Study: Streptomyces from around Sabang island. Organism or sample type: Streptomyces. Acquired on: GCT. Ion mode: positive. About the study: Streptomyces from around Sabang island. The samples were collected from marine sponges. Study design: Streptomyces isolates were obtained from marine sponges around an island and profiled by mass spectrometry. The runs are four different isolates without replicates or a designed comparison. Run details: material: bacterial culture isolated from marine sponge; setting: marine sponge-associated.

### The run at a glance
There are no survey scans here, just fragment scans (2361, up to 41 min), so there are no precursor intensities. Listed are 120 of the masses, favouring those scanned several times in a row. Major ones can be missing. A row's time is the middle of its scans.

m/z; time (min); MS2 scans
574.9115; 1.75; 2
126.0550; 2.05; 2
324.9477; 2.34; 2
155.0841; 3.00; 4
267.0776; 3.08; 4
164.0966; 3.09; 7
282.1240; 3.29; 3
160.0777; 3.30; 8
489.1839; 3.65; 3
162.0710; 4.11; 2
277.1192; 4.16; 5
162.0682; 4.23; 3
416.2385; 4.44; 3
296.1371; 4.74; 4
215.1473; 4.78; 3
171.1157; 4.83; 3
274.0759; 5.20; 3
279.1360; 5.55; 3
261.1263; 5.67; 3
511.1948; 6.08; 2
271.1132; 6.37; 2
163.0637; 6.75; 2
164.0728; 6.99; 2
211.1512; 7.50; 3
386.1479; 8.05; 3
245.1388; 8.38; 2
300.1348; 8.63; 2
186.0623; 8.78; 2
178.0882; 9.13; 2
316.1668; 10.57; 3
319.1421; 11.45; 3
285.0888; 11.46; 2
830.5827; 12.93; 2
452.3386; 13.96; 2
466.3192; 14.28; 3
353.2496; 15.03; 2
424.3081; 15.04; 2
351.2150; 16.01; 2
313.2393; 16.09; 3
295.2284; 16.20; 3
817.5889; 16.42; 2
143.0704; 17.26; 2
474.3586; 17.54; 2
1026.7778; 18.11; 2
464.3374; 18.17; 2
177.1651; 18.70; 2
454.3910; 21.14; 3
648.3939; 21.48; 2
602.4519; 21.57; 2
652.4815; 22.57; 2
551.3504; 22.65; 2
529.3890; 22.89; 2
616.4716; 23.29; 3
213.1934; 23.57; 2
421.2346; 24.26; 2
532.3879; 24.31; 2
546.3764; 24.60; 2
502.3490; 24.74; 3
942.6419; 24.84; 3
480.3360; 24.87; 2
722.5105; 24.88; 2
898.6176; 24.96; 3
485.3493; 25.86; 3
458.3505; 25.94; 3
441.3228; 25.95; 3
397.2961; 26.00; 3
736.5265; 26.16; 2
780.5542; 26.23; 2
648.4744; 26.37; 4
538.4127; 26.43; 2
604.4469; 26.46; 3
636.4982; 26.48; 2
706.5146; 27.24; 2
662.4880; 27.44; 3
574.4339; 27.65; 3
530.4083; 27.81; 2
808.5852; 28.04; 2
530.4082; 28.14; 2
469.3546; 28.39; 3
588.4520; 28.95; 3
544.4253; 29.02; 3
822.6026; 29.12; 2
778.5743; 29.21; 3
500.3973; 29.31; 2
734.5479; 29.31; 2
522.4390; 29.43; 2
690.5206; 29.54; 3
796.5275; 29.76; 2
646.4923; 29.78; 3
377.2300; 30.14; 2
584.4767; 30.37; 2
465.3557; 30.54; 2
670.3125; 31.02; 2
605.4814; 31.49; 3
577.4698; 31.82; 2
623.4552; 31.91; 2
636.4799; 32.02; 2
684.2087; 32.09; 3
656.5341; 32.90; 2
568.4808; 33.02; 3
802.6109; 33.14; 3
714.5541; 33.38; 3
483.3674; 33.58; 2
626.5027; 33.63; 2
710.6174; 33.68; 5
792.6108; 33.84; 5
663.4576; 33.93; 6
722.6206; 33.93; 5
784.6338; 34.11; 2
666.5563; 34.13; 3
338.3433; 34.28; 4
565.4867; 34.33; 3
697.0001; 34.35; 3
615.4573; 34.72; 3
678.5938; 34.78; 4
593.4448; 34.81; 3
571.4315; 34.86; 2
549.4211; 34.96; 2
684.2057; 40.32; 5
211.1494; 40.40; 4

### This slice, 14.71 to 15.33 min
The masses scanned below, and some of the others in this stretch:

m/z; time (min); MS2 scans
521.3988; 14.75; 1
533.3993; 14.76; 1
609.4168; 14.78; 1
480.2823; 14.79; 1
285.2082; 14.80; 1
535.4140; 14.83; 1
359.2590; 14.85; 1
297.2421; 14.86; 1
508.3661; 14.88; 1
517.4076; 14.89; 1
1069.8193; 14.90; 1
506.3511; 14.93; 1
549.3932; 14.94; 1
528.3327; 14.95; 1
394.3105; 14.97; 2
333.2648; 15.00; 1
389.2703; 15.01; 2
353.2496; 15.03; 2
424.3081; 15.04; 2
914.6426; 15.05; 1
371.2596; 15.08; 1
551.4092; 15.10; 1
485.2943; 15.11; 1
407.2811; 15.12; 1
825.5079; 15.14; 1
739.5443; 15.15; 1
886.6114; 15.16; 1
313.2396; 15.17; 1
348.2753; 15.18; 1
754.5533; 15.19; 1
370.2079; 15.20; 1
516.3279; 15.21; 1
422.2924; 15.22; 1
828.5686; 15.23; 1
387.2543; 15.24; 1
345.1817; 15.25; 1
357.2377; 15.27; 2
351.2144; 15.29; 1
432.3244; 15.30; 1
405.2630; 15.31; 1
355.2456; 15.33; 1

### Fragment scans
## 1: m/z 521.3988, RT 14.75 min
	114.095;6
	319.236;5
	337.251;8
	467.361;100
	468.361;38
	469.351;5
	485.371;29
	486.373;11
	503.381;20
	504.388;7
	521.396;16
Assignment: Likely formula C30H52N2O5 ([M+H]+, ion C30H53N2O5+). Estimated probability 0.80.
Possible structures for C30H52N2O5 [M+H]+ (probability):
- CC(CCC(=O)N1CCN(CCO)CC1)C1CCC2C3C(O)CC4CC(O)CCC4(C)C3CC(O)C12C (0.06)
- CCCNC(=O)CCNC(=O)CCC(C)C1CCC2C3C(O)CC4CC(O)CCC4(C)C3CC(O)C12C (0.06)
- CC(=O)NCCCCNC(=O)CCC(C)C1CCC2C3C(O)C(O)C4CC(O)CCC4(C)C3CCC12C (in silico) (0.05)
- other (0.83)
Fragment ions:
- 337.251 C19H33N2O3+ loss of C11H20O2
- 468.361 C26H48N2O5+•
- 521.396 C30H53N2O5+ (precursor)

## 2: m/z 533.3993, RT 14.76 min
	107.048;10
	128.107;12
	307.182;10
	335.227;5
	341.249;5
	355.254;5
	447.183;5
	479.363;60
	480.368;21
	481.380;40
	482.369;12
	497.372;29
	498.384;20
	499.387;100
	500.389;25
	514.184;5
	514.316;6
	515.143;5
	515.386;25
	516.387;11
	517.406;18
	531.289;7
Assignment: Ion formula probably C31H53N2O5+.

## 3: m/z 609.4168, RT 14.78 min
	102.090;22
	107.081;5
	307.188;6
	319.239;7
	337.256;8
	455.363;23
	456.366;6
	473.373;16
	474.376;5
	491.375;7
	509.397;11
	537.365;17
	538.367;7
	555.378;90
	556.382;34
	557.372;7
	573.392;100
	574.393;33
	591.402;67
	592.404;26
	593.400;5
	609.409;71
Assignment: Mass differences fit H2O to 591.402, 2 H2O to 573.392. Formula: undetermined. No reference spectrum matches.

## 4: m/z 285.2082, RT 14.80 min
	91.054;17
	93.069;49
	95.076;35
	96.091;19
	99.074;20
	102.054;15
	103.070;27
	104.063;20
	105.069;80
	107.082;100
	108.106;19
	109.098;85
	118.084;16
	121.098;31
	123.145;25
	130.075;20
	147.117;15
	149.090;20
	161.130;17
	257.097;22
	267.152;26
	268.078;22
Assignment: Ion formula probably C16H29O4+. Some main peaks are unassigned, so the spectrum may be mixed.

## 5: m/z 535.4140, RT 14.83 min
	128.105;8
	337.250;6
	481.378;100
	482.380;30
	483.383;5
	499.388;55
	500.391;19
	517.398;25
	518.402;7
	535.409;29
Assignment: Likely formula C31H54N2O5 ([M+H]+, ion C31H55N2O5+). Estimated probability 0.98. Class: Steroids and steroid derivatives.
Possible structures for C31H54N2O5 [M+H]+ (probability):
- N-acetyl-cadaverine-CA, CC(=O)NCCCCCNC(=O)CCC(C)C1CCC2C3C(O)CC4CC(O)CCC4(C)C3CC(O)C12C (in silico) (0.10)
- CC(=O)NCCCCCNC(=O)CCC(C)C1CCC2C3C(O)C(O)C4CC(O)CCC4(C)C3CCC12C (in silico) (0.04)
- other (0.86)
Fragment ions:
- 337.250 C19H33N2O3+ loss of C12H22O2
- 499.388 C31H51N2O3+ loss of 2 H2O
- 517.398 C31H53N2O4+ loss of H2O
- 535.409 C31H55N2O5+ (precursor)

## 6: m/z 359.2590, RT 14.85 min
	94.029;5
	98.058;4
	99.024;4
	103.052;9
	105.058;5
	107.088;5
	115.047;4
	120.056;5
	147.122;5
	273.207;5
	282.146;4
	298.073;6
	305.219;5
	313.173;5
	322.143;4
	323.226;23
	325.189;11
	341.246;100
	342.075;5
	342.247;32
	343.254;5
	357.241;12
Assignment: Ion formula probably C23H35O3+. Estimated probability 0.58.
Fragment ions:
- 341.246 C23H33O2+ loss of H2O

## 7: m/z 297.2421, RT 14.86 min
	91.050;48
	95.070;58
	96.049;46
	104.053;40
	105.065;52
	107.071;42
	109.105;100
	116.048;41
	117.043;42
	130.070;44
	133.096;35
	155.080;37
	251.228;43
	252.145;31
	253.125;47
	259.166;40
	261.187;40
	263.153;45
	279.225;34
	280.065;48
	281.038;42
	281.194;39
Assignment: By mass alone: 107.071 C4H11O3+. Formula: undetermined. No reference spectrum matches.

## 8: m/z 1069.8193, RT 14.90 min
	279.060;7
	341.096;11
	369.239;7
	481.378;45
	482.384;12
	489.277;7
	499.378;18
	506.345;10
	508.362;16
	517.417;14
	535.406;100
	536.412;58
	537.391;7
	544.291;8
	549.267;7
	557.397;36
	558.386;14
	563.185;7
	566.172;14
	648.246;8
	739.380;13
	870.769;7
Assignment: Comes out with scan 5, and the two masses fit one molecule, C31H54N2O5, as [M+H]+ there and [2M+H]+ here. So this ion is probably C62H109N4O10+.

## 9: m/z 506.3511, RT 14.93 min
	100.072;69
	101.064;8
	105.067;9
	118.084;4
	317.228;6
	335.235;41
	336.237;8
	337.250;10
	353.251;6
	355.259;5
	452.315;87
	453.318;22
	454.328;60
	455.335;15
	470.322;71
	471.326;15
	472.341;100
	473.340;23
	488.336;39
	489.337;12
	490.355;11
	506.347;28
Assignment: Likely formula C29H47NO6 ([M+H]+, ion C29H48NO6+).

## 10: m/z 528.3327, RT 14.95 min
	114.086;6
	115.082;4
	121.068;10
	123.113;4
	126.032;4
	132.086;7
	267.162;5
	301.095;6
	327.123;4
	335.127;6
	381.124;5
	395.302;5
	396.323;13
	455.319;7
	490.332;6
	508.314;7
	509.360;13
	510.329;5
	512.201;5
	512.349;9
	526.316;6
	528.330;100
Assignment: Comes out with scan 9, and together they fit one molecule, C29H47NO6, as [M+H]+ there and [M+Na]+ here. The ion is then C29H47NNaO6+.

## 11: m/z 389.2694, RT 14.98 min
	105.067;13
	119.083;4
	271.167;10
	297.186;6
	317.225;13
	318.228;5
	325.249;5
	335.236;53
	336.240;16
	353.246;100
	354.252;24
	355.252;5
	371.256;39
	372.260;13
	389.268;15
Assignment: Likely formula C24H36O4 ([M+H]+, ion C24H37O4+). Estimated probability 0.80. Class: Steroids and steroid derivatives.
Fragment ions:
- 317.225 C24H29+
- 335.236 C24H31O+ loss of 3 H2O
- 353.246 C24H33O2+ loss of 2 H2O
- 371.256 C24H35O3+ loss of H2O
- 389.268 C24H37O4+ (precursor)

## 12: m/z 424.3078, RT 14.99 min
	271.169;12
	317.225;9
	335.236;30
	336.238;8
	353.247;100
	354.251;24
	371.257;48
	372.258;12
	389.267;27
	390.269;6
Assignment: Likely 7-Ketodeoxycholic acid, CC(CCC(=O)O)C1CCC2C3C(=O)CC4CC(O)CCC4(C)C3CC(O)C12C or a close isomer (C24H38O5, [M+NH4]+). Estimated probability 0.85. Class: Steroids and steroid derivatives.
Possible structures for C24H38O5 [M+NH4]+ (probability):
- 7-Ketodeoxycholic acid, CC(CCC(=O)O)C1CCC2C3C(=O)CC4CC(O)CCC4(C)C3CC(O)C12C (0.47)
- other (0.53)
Fragment ions:
- 335.236 C24H31O+
- 353.247 C24H33O2+
- 371.257 C24H35O3+ loss of 2 H2O + NH3
- 389.267 C24H37O4+ loss of H2O + NH3

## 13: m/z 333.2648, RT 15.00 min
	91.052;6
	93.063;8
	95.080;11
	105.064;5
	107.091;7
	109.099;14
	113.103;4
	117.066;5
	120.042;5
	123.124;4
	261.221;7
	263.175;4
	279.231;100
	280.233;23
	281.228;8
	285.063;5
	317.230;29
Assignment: Likely formula C18H36O5 ([M+H]+, ion C18H37O5+). Estimated probability 0.82. Class: Fatty Acyls.
Possible structures for C18H36O5 [M+H]+ (probability):
- Isophloionolic acid, O=C(O)CCCCCCCC(O)C(O)CCCCCCCCO (0.14)
- 9,10,13-trihydroxystearic acid, CCCCCC(O)CCC(O)C(O)CCCCCCCC(=O)O (0.06)
- 9,10,12-trihydroxyoctadecanoic acid, CCCCCCC(O)CC(O)C(O)CCCCCCCC(=O)O (0.04)
- other (0.76)
Fragment ions:
- 261.221 C18H29O+
- 279.231 C18H31O2+ loss of 3 H2O

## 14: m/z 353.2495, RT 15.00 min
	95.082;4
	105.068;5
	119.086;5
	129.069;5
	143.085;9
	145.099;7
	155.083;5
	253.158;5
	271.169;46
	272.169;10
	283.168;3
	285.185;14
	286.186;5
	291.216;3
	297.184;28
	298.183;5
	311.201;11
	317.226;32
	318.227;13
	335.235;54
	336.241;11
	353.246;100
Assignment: The ion is C24H33O2+. Estimated probability 0.97.
Fragment ions:
- 119.086 C9H11+
- 143.085 C11H11+
- 253.158 C18H21O+ loss of C6H12O
- 271.169 C18H23O2+ loss of C6H10
- 283.168 C19H23O2+ loss of C5H10
- 285.185 C19H25O2+ loss of C5H8
- 297.184 C20H25O2+ loss of C4H8
- 311.201 C21H27O2+ loss of C3H6
- 317.226 C24H29+ loss of 2 H2O
- 353.246 C24H33O2+ (precursor)

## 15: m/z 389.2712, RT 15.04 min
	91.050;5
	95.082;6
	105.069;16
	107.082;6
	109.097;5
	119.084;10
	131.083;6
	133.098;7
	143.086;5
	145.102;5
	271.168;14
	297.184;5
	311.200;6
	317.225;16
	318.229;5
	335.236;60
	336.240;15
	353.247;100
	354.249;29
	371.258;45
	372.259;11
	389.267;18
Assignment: Likely formula C24H36O4 ([M+H]+, ion C24H37O4+). Estimated probability 0.79. Class: Steroids and steroid derivatives.
Fragment ions:
- 143.086 C11H11+
- 145.102 C11H13+
- 271.168 C18H23O2+ loss of C6H14O2
- 311.200 C21H27O2+
- 335.236 C24H31O+ loss of 3 H2O
- 353.247 C24H33O2+ loss of 2 H2O
- 371.258 C24H35O3+ loss of H2O
- 389.267 C24H37O4+ (precursor)

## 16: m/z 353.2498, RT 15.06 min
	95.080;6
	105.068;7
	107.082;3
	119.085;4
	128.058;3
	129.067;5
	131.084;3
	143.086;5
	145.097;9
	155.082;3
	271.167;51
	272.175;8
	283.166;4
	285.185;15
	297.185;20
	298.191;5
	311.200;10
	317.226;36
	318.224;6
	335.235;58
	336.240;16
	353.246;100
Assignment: The ion is C24H33O2+. May be an in-source fragment.

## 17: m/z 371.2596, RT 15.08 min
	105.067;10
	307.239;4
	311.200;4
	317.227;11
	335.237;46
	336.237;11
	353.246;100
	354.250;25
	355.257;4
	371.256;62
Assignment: Appears at about the same time as scan 12, and the two masses fit one molecule, C24H38O5, as [M+NH4]+ there and [M+H-2H2O]+ here. Going by this scan only: Mass differences fit 2 H2O to 335.237, 3 H2O to 317.227. Formula candidates: C22H36NaO3+ 0.18. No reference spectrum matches.

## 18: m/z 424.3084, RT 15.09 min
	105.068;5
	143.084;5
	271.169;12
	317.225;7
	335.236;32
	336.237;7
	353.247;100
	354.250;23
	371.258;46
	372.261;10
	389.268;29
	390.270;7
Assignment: Likely 7-Ketodeoxycholic acid, CC(CCC(=O)O)C1CCC2C3C(=O)CC4CC(O)CCC4(C)C3CC(O)C12C or a close isomer (C24H38O5, [M+NH4]+). Estimated probability 0.85. Class: Steroids and steroid derivatives.
Possible structures for C24H38O5 [M+NH4]+ (probability):
- 7-Ketodeoxycholic acid, CC(CCC(=O)O)C1CCC2C3C(=O)CC4CC(O)CCC4(C)C3CC(O)C12C (0.47)
- other (0.53)
Fragment ions:
- 335.236 C24H31O+
- 353.247 C24H33O2+
- 371.258 C24H35O3+ loss of 2 H2O + NH3
- 389.268 C24H37O4+ loss of H2O + NH3

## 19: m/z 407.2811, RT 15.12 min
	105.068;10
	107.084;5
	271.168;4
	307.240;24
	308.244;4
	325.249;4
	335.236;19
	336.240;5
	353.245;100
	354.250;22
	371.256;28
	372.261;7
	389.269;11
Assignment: The ion is C24H39O5+. Another ion of the same compound would help confirm this.

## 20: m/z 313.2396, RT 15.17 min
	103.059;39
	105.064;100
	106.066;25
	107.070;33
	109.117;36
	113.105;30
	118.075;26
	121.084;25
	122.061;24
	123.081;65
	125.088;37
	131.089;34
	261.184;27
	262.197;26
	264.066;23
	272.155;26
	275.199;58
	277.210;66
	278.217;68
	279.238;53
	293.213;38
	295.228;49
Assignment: Mass differences fit H2O to 295.228. By mass alone: 107.070 C4H11O3+. Formula: undetermined. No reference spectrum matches.

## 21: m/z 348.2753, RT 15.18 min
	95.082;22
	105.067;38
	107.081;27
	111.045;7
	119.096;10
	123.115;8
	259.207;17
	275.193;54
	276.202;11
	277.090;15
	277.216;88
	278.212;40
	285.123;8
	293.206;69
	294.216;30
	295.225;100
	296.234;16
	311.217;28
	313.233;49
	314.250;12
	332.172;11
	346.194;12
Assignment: Ion formula probably C18H38NO5+. Some main peaks are unassigned, so the spectrum may be mixed.

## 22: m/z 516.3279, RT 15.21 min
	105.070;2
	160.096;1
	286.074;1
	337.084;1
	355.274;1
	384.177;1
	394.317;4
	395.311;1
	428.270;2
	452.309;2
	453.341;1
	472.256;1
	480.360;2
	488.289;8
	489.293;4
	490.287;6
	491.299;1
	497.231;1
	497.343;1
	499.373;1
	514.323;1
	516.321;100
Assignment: Mass differences fit CH2O2 + H2O to 452.309. By mass alone: 105.070 C8H9+. Formula: undetermined. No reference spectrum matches.

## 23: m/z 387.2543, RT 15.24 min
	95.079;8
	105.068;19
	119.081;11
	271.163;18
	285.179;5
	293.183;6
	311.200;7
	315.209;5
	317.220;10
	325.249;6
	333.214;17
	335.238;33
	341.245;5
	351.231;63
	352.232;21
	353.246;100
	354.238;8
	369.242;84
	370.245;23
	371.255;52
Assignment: Ion formula probably C24H35O4+.

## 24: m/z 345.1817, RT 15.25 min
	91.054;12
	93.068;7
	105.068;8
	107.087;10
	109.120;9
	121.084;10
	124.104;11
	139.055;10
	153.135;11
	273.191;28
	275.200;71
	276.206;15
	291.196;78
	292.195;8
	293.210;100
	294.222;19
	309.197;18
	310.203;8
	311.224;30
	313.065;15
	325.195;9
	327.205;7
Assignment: By mass alone: 107.087 C8H11+, 91.054 C7H7+. Formula: undetermined. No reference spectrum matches.

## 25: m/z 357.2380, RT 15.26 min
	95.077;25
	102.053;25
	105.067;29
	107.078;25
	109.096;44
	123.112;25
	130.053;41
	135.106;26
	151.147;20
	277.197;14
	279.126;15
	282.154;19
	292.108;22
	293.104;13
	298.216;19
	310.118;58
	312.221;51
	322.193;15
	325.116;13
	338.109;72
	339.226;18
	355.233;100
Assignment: Mass differences fit H2O to 339.226. Formula: undetermined. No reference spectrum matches.

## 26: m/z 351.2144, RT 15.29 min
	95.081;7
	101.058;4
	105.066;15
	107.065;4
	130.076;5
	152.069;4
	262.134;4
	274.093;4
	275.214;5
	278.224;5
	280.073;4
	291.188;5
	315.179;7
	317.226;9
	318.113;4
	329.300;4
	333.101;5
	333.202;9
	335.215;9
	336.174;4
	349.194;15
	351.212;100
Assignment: Mass differences fit H2O to 333.202, H2S to 317.226. Formula: undetermined. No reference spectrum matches.

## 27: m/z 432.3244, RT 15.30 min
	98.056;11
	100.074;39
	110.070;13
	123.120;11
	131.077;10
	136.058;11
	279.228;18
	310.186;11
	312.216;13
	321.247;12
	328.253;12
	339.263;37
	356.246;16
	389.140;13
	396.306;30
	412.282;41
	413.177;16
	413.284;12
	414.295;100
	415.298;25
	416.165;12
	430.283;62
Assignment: Ion formula probably C25H42N3O3+. Some main peaks are unassigned, so the spectrum may be mixed.

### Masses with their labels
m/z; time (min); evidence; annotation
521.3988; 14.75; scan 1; probably C30H52N2O5 [M+H]+
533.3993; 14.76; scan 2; tentatively C31H53N2O5+
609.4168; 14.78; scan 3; unknown
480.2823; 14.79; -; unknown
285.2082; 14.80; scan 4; tentatively C16H29O4+ (the spectrum may be mixed)
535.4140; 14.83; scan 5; probably C31H54N2O5 [M+H]+
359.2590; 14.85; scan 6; tentatively C23H35O3+
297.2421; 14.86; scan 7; unknown
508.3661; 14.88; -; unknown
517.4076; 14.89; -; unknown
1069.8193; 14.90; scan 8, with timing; probably [2M+H]+ of the molecule that gives 535.4140 (C31H54N2O5)
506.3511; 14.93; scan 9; probably C29H47NO6 [M+H]+
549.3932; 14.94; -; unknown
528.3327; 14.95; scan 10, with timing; probably [M+Na]+ of the molecule that gives 506.3511 (C29H47NO6)
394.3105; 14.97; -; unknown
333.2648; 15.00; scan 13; probably C18H36O5 [M+H]+
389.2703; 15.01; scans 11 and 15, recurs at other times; probably C24H36O4 [M+H]+ (perhaps background, or a peak's tail)
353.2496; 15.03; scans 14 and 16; C24H33O2+
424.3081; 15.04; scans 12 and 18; likely 7-Ketodeoxycholic acid or an isomer, C24H38O5 [M+NH4]+
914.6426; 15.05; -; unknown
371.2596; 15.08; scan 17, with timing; probably [M+H-2H2O]+ of the molecule that gives 424.3081 (likely 7-Ketodeoxycholic acid or an isomer)
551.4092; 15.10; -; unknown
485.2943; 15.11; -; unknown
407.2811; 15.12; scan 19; probably C24H39O5+
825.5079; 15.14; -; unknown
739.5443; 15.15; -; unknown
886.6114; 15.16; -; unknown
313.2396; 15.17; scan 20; unknown
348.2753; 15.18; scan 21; tentatively C18H38NO5+ (the spectrum may be mixed)
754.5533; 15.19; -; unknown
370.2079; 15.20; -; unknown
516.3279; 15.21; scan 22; unknown
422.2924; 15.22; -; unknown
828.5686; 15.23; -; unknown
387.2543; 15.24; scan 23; tentatively C24H35O4+
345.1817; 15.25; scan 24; unknown
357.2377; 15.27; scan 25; unknown
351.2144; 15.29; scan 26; unknown
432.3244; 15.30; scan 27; tentatively C25H42N3O3+ (the spectrum may be mixed)
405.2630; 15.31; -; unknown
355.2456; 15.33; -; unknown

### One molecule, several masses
- At 14.83 min, 2 masses probably come from one molecule, C31H54N2O5: 535.4140 [M+H]+ and 1069.8193 [2M+H]+.
- At 14.93 min, 2 masses probably come from one molecule, C29H47NO6: 506.3511 [M+H]+ and 528.3327 [M+Na]+.
- At 15.04 min, 2 masses probably come from one molecule, likely 7-Ketodeoxycholic acid or an isomer (C24H38O5): 424.3081 [M+NH4]+ and 371.2596 [M+H-2H2O]+.